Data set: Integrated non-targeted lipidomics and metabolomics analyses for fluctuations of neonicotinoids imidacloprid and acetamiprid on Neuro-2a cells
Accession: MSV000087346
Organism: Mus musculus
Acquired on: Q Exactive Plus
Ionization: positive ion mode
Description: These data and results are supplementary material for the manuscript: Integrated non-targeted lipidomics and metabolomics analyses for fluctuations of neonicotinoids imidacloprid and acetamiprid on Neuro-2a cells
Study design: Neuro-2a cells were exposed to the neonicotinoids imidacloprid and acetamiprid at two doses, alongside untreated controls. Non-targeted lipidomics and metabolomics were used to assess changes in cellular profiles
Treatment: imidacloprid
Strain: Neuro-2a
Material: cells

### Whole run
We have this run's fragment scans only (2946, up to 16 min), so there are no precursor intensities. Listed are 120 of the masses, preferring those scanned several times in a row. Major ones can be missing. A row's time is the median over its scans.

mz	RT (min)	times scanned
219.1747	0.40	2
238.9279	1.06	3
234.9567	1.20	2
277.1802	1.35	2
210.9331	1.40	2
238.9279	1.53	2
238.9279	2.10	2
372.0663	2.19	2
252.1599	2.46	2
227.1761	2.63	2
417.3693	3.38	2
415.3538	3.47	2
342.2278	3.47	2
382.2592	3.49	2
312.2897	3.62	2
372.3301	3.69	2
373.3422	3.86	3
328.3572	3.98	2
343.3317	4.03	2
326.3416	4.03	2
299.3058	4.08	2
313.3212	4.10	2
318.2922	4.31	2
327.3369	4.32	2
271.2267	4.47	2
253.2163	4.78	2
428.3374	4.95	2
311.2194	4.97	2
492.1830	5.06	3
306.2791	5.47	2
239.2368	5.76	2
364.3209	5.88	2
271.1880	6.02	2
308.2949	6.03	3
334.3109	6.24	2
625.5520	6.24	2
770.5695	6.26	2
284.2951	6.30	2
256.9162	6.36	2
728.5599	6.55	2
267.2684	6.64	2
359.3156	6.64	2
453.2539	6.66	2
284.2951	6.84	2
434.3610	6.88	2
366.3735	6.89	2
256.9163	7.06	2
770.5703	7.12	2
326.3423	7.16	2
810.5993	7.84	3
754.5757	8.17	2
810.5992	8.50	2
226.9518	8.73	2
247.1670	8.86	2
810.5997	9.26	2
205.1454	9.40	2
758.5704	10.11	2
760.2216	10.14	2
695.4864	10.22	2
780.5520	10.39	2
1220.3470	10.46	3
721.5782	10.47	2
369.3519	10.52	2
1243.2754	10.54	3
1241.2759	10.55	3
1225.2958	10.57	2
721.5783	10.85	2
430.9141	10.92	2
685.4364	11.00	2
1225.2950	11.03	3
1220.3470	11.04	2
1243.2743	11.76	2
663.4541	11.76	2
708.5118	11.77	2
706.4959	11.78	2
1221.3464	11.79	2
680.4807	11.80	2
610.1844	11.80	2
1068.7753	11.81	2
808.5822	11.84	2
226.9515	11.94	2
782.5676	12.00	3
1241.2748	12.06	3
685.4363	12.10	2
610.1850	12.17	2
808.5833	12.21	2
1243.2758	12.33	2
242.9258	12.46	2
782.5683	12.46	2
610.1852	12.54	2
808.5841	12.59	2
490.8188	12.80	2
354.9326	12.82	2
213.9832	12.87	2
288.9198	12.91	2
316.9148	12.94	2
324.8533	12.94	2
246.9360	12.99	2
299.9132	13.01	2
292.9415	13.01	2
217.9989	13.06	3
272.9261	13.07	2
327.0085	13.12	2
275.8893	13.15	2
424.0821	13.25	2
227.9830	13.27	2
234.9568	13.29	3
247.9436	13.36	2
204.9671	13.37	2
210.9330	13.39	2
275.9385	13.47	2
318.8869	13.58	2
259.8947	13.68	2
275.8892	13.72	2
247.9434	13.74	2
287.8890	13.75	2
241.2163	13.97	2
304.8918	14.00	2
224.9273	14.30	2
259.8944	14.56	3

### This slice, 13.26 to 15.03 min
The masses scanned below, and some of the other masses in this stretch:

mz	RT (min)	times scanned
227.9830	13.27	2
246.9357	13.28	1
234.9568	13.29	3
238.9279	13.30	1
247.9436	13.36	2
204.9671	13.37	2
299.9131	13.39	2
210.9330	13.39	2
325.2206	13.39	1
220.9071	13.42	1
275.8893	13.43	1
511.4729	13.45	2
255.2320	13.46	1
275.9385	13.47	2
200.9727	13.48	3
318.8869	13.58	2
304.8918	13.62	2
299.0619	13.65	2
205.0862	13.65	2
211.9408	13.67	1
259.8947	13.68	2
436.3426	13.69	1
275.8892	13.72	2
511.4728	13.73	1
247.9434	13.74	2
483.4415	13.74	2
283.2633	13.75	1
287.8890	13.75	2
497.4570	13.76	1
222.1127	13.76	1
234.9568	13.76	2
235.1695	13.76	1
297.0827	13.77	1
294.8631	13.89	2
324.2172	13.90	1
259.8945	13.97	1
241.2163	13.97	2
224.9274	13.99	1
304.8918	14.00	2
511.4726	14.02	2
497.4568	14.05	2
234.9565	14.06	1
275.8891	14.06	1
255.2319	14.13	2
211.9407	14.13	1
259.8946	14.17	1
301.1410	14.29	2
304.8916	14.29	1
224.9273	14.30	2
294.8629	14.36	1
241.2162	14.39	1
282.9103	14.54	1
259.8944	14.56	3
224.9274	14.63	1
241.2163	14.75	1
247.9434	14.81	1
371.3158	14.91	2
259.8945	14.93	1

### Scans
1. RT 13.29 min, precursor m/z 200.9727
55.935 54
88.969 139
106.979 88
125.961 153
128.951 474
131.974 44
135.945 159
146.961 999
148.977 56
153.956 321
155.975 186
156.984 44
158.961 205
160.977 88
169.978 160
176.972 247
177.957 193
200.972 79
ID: Likely inorganic or metal-containing ion. Estimated probability 0.80.

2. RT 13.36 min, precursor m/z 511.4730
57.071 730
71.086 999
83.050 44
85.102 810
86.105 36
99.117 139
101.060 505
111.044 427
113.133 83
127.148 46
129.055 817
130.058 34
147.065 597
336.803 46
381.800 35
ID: Assigned ions: 129.055 C6H9O3+, 71.086 C5H11+. Composition C32H63O4+; not identified further. Estimated probability 0.98.

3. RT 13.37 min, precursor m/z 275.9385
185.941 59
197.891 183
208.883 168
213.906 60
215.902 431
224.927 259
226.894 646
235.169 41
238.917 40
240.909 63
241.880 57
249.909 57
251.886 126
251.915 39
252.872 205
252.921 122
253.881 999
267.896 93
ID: Likely inorganic or metal-containing ion. Estimated probability 0.80.

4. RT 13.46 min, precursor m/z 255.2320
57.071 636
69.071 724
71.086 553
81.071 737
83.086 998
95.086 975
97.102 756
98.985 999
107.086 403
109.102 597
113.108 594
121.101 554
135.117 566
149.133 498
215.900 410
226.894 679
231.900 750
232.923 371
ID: Fragment formulas: 95.086 C7H11+, 83.086 C6H11+. Composition C16H31O2+; not identified further. Estimated probability 0.99.

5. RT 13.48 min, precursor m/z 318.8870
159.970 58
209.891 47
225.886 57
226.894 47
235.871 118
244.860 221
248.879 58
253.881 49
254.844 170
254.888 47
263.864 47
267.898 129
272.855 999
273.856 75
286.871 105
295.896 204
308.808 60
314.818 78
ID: Likely inorganic or metal-containing ion. Estimated probability 0.80.

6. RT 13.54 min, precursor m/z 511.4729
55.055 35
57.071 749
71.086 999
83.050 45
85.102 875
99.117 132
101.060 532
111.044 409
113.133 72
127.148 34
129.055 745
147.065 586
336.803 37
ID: Peaks explained: 85.102 C6H13+, 71.086 C5H11+, 57.071 C4H9+. Composition C32H63O4+; not identified further. Estimated probability 0.98.

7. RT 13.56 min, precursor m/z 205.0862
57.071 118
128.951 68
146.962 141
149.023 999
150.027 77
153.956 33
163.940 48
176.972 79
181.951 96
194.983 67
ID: Composition C12H13O3+; not identified further. Estimated probability 0.99.
Chance of each structure for C12H14O4 [M+H-H2O]+:
Diethyl phthalate, CCOC(=O)c1ccccc1C(=O)OCC (0.12)
Monobutyl phthalate, CCCCOC(=O)c1ccccc1C(=O)O (0.07)
not listed (0.81)

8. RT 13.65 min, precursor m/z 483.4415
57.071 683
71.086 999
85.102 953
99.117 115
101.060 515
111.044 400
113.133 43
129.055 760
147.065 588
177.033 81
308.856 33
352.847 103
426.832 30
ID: Ion C30H59O4+, likely [M+H]+ of C30H58O4; structure open. Estimated probability 0.97.
Chance of each structure for C30H58O4 [M+H]+:
bis(10-methylundecyl) hexanedioate, CC(C)CCCCCCCCCOC(=O)CCCCC(=O)OCCCCCCCCCC(C)C (0.24)
didodecyl hexanedioate, CCCCCCCCCCCCOC(=O)CCCCC(=O)OCCCCCCCCCCCC (0.09)
bis(2-ethyldecyl) hexanedioate, CCCCCCCCC(CC)COC(=O)CCCCC(=O)OCC(CC)CCCCCCCC (0.05)
bis(2-butyloctyl) hexanedioate, CCCCCCC(CCCC)COC(=O)CCCCC(=O)OCC(CCCC)CCCCCC (0.04)
not listed (0.58)

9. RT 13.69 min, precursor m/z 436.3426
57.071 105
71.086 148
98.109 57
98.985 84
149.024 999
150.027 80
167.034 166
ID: Peaks explained: 167.034 C8H7O4+, 149.024 C8H5O3+, 71.086 C5H11+, 57.071 C4H9+. Ion C26H46NO4+, likely [M+NH4]+ of C26H42O4; structure open. Estimated probability 0.90. Likely class: Benzene and substituted derivatives.
Chance of each structure for C26H42O4 [M+NH4]+:
Dinonyl phthalate, CCCCCCCCCOC(=O)c1ccccc1C(=O)OCCCCCCCCC (0.11)
Octyl decyl phthalate, CCCCCCCCCCOC(=O)c1ccccc1C(=O)OCCCCCCCC (0.05)
1-O-heptyl 2-O-undecyl benzene-1,2-dicarboxylate, CCCCCCCCCCCOC(=O)c1ccccc1C(=O)OCCCCCCC (0.04)
bis(2-ethylheptyl) benzene-1,2-dicarboxylate, CCCCCC(CC)COC(=O)c1ccccc1C(=O)OCC(CC)CCCCC (0.03)
not listed (0.77)

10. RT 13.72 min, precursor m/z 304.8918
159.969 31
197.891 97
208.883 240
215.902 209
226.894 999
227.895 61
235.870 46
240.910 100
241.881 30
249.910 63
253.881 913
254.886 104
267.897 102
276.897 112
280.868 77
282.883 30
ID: Likely inorganic or metal-containing ion. Estimated probability 0.80.

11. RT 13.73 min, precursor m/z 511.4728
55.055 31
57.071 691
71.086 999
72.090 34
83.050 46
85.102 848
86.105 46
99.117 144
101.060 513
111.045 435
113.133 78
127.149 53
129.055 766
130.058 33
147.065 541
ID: Composition C32H63O4+; not identified further. Estimated probability 0.98.

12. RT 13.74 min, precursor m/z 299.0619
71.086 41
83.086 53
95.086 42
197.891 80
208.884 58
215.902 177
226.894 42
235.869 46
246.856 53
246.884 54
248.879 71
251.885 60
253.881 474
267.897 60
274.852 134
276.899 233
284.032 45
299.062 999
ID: Likely inorganic or metal-containing ion. Estimated probability 0.80.

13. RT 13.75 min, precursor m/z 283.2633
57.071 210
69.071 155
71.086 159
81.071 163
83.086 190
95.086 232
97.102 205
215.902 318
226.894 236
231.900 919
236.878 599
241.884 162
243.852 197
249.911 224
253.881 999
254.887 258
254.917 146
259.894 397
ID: Peaks explained: 97.102 C7H13+, 95.086 C7H11+, 83.086 C6H11+, 57.071 C4H9+. Best ion formula, uncertain: C18H35O2+. Some main peaks are unassigned, so the spectrum may be mixed.

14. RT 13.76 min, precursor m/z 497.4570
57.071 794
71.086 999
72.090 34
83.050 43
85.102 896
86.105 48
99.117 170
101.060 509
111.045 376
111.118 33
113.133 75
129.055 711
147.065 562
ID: By mass alone: 129.055 C6H9O3+, 111.045 C6H7O2+, 101.060 C5H9O2+, 85.102 C6H13+, 71.086 C5H11+. Formula: undetermined. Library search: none.

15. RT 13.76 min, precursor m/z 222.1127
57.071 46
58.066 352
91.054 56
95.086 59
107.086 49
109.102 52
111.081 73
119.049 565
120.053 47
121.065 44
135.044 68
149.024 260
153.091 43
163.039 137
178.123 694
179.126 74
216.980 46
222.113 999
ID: Assigned product ions: 178.123 C11H16NO+, 149.024 C8H5O3+, 119.049 C8H7O+, 58.066 C3H8N+. Composition C12H16NO3+; not identified further. Estimated probability 1.00.

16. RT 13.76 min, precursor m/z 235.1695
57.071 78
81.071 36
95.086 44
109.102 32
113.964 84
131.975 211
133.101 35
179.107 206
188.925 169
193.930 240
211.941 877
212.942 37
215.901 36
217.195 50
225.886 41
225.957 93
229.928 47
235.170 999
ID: Mass differences fit C4H8 to 179.107. Best ion formula, uncertain: C15H23O2+. This spectrum alone may not be enough to confirm it. Some main peaks are unassigned, so the spectrum may be mixed.

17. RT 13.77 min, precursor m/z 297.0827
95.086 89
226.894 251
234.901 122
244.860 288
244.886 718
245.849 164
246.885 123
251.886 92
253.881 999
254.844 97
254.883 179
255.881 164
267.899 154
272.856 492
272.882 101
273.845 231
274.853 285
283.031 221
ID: By mass alone: 95.086 C7H11+. Formula: undetermined. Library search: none.

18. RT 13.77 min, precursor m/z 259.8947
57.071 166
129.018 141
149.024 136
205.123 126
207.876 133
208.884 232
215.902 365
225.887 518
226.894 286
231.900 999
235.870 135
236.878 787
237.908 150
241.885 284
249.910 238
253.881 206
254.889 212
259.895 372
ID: Likely inorganic or metal-containing ion. Estimated probability 0.80.

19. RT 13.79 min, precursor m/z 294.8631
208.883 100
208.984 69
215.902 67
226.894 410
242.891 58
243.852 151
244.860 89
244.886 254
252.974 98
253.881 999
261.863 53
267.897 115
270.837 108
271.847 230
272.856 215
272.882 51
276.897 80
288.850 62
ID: Likely inorganic or metal-containing ion. Estimated probability 0.80.

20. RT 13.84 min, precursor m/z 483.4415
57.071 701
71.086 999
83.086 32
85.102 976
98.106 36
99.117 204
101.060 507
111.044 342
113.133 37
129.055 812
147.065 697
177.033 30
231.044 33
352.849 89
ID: Fragments: 129.055 C6H9O3+, 85.102 C6H13+, 71.086 C5H11+, 57.071 C4H9+. Ion C30H59O4+, likely [M+H]+ of C30H58O4; structure open. Estimated probability 0.97.
Chance of each structure for C30H58O4 [M+H]+:
bis(10-methylundecyl) hexanedioate, CC(C)CCCCCCCCCOC(=O)CCCCC(=O)OCCCCCCCCCC(C)C (0.24)
didodecyl hexanedioate, CCCCCCCCCCCCOC(=O)CCCCC(=O)OCCCCCCCCCCCC (0.09)
bis(2-ethyldecyl) hexanedioate, CCCCCCCCC(CC)COC(=O)CCCCC(=O)OCC(CC)CCCCCCCC (0.05)
bis(2-butyloctyl) hexanedioate, CCCCCCC(CCCC)COC(=O)CCCCC(=O)OCC(CCCC)CCCCCC (0.04)
not listed (0.58)

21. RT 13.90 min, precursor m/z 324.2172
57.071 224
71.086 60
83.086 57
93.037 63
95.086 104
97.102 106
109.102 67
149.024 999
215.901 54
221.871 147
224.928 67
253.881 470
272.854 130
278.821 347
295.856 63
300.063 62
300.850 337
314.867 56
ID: Fragment formulas: 149.024 C8H5O3+, 97.102 C7H13+, 57.071 C4H9+. Ion C18H30NO4+, likely [M+NH4]+ of C18H26O4; structure open. Estimated probability 0.92.
Chance of each structure for C18H26O4 [M+NH4]+:
Decyl hydrogen phthalate, CCCCCCCCCCOC(=O)c1ccccc1C(=O)O (0.06)
Dipentyl phthalate, CCCCCOC(=O)c1ccccc1C(=O)OCCCCC (0.05)
Monoisodecyl phthalate, CC(C)CCCCCCCOC(=O)c1ccccc1C(=O)O (0.03)
not listed (0.86)

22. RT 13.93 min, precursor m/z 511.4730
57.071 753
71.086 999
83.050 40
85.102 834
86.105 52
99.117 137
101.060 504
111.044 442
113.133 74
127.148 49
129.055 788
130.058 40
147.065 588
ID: Fragment formulas: 85.102 C6H13+, 71.086 C5H11+. Composition C32H63O4+; not identified further. Estimated probability 0.98.

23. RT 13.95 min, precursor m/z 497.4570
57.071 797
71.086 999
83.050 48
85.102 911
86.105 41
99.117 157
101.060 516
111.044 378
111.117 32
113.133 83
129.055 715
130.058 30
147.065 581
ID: Fragment formulas: 85.102 C6H13+, 71.086 C5H11+, 57.071 C4H9+. Level 4: C31H60O4 | [M+H]+.

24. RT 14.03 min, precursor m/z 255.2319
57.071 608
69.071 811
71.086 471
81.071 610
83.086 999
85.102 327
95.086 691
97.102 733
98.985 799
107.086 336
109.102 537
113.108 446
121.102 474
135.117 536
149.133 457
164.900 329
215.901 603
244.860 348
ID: Fragment formulas: 97.102 C7H13+, 83.086 C6H11+, 69.071 C5H9+. Likely the lipid FA 16:1 (C16H30O2, [M+H]+). Estimated probability 0.76.

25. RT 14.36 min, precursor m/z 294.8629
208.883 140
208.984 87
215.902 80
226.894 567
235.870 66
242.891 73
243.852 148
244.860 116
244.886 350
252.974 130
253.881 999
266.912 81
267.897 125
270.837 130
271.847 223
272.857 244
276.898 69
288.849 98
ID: Likely inorganic or metal-containing ion. Estimated probability 0.80.

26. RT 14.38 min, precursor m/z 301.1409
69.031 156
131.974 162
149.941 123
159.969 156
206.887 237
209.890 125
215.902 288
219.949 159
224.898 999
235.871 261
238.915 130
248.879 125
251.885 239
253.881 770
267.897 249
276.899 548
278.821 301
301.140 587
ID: Formula: undetermined. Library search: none.

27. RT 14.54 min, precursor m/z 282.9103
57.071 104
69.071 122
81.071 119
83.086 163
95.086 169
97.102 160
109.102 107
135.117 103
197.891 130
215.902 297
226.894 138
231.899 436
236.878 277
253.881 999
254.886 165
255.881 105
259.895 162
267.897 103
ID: Likely inorganic or metal-containing ion. Estimated probability 0.80.

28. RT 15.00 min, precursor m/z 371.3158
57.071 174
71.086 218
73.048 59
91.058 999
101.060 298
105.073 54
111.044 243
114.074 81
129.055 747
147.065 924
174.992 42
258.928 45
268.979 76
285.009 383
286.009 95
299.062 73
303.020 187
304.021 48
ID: Assigned ions: 147.065 C6H11O4+, 129.055 C6H9O3+, 101.060 C5H9O2+. Composition C22H43O4+; not identified further. Estimated probability 1.00.

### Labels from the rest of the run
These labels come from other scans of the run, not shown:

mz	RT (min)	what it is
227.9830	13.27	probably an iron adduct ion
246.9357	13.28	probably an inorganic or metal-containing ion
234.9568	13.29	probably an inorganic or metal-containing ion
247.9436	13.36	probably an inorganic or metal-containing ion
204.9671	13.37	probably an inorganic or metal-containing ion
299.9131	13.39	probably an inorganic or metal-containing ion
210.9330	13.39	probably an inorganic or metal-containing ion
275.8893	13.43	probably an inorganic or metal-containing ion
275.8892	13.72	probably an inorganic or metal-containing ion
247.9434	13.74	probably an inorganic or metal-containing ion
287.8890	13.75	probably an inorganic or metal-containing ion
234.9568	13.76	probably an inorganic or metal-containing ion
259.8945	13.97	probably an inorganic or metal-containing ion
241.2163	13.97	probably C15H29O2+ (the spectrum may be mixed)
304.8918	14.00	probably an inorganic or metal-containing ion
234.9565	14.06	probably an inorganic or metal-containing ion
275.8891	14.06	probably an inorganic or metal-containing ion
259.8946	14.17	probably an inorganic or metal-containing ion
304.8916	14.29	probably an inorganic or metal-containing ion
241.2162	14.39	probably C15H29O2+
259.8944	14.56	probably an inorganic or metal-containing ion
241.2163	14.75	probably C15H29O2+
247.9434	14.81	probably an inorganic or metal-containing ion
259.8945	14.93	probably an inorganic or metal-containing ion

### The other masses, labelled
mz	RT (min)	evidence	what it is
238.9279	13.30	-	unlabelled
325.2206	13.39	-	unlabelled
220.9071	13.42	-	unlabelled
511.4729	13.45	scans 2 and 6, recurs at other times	C32H63O4+ (perhaps background, or a peak's tail)
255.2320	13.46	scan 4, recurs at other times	C16H31O2+ (perhaps background, or a peak's tail)
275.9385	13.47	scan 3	probably an inorganic or metal-containing ion
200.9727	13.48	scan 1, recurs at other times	probably an inorganic or metal-containing ion (perhaps background, or a peak's tail)
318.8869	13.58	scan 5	probably an inorganic or metal-containing ion
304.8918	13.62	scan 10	probably an inorganic or metal-containing ion
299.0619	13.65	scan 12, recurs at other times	probably an inorganic or metal-containing ion (perhaps background, or a peak's tail)
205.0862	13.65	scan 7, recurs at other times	C12H13O3+ (perhaps background, or a peak's tail)
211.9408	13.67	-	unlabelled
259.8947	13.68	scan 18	probably an inorganic or metal-containing ion
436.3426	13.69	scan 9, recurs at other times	probably C26H42O4 [M+NH4]+ (perhaps background, or a peak's tail)
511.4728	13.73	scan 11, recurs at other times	C32H63O4+ (perhaps background, or a peak's tail)
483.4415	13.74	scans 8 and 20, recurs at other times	probably C30H58O4 [M+H]+ (perhaps background, or a peak's tail)
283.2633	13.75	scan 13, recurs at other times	tentatively C18H35O2+ (the spectrum may be mixed) (perhaps background, or a peak's tail)
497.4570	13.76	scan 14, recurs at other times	unlabelled (perhaps background, or a peak's tail)
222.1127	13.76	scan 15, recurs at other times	C12H16NO3+ (perhaps background, or a peak's tail)
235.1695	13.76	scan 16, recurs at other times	tentatively C15H23O2+ (the spectrum may be mixed) (perhaps background, or a peak's tail)
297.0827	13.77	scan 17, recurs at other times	unlabelled (perhaps background, or a peak's tail)
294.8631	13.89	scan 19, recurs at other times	probably an inorganic or metal-containing ion (perhaps background, or a peak's tail)
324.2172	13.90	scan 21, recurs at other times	probably C18H26O4 [M+NH4]+ (perhaps background, or a peak's tail)
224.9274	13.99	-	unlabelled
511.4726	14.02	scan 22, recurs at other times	C32H63O4+ (perhaps background, or a peak's tail)
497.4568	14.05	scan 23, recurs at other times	probably C31H60O4 [M+H]+ (perhaps background, or a peak's tail)
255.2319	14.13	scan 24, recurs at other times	likely FA 16:1, C16H30O2 [M+H]+ (perhaps background, or a peak's tail)
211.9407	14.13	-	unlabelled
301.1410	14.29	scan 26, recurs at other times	unlabelled (perhaps background, or a peak's tail)
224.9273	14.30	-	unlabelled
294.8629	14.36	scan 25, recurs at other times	probably an inorganic or metal-containing ion (perhaps background, or a peak's tail)
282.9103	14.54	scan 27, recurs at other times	probably an inorganic or metal-containing ion (perhaps background, or a peak's tail)
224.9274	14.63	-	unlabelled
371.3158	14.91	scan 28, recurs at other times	C22H43O4+ (perhaps background, or a peak's tail)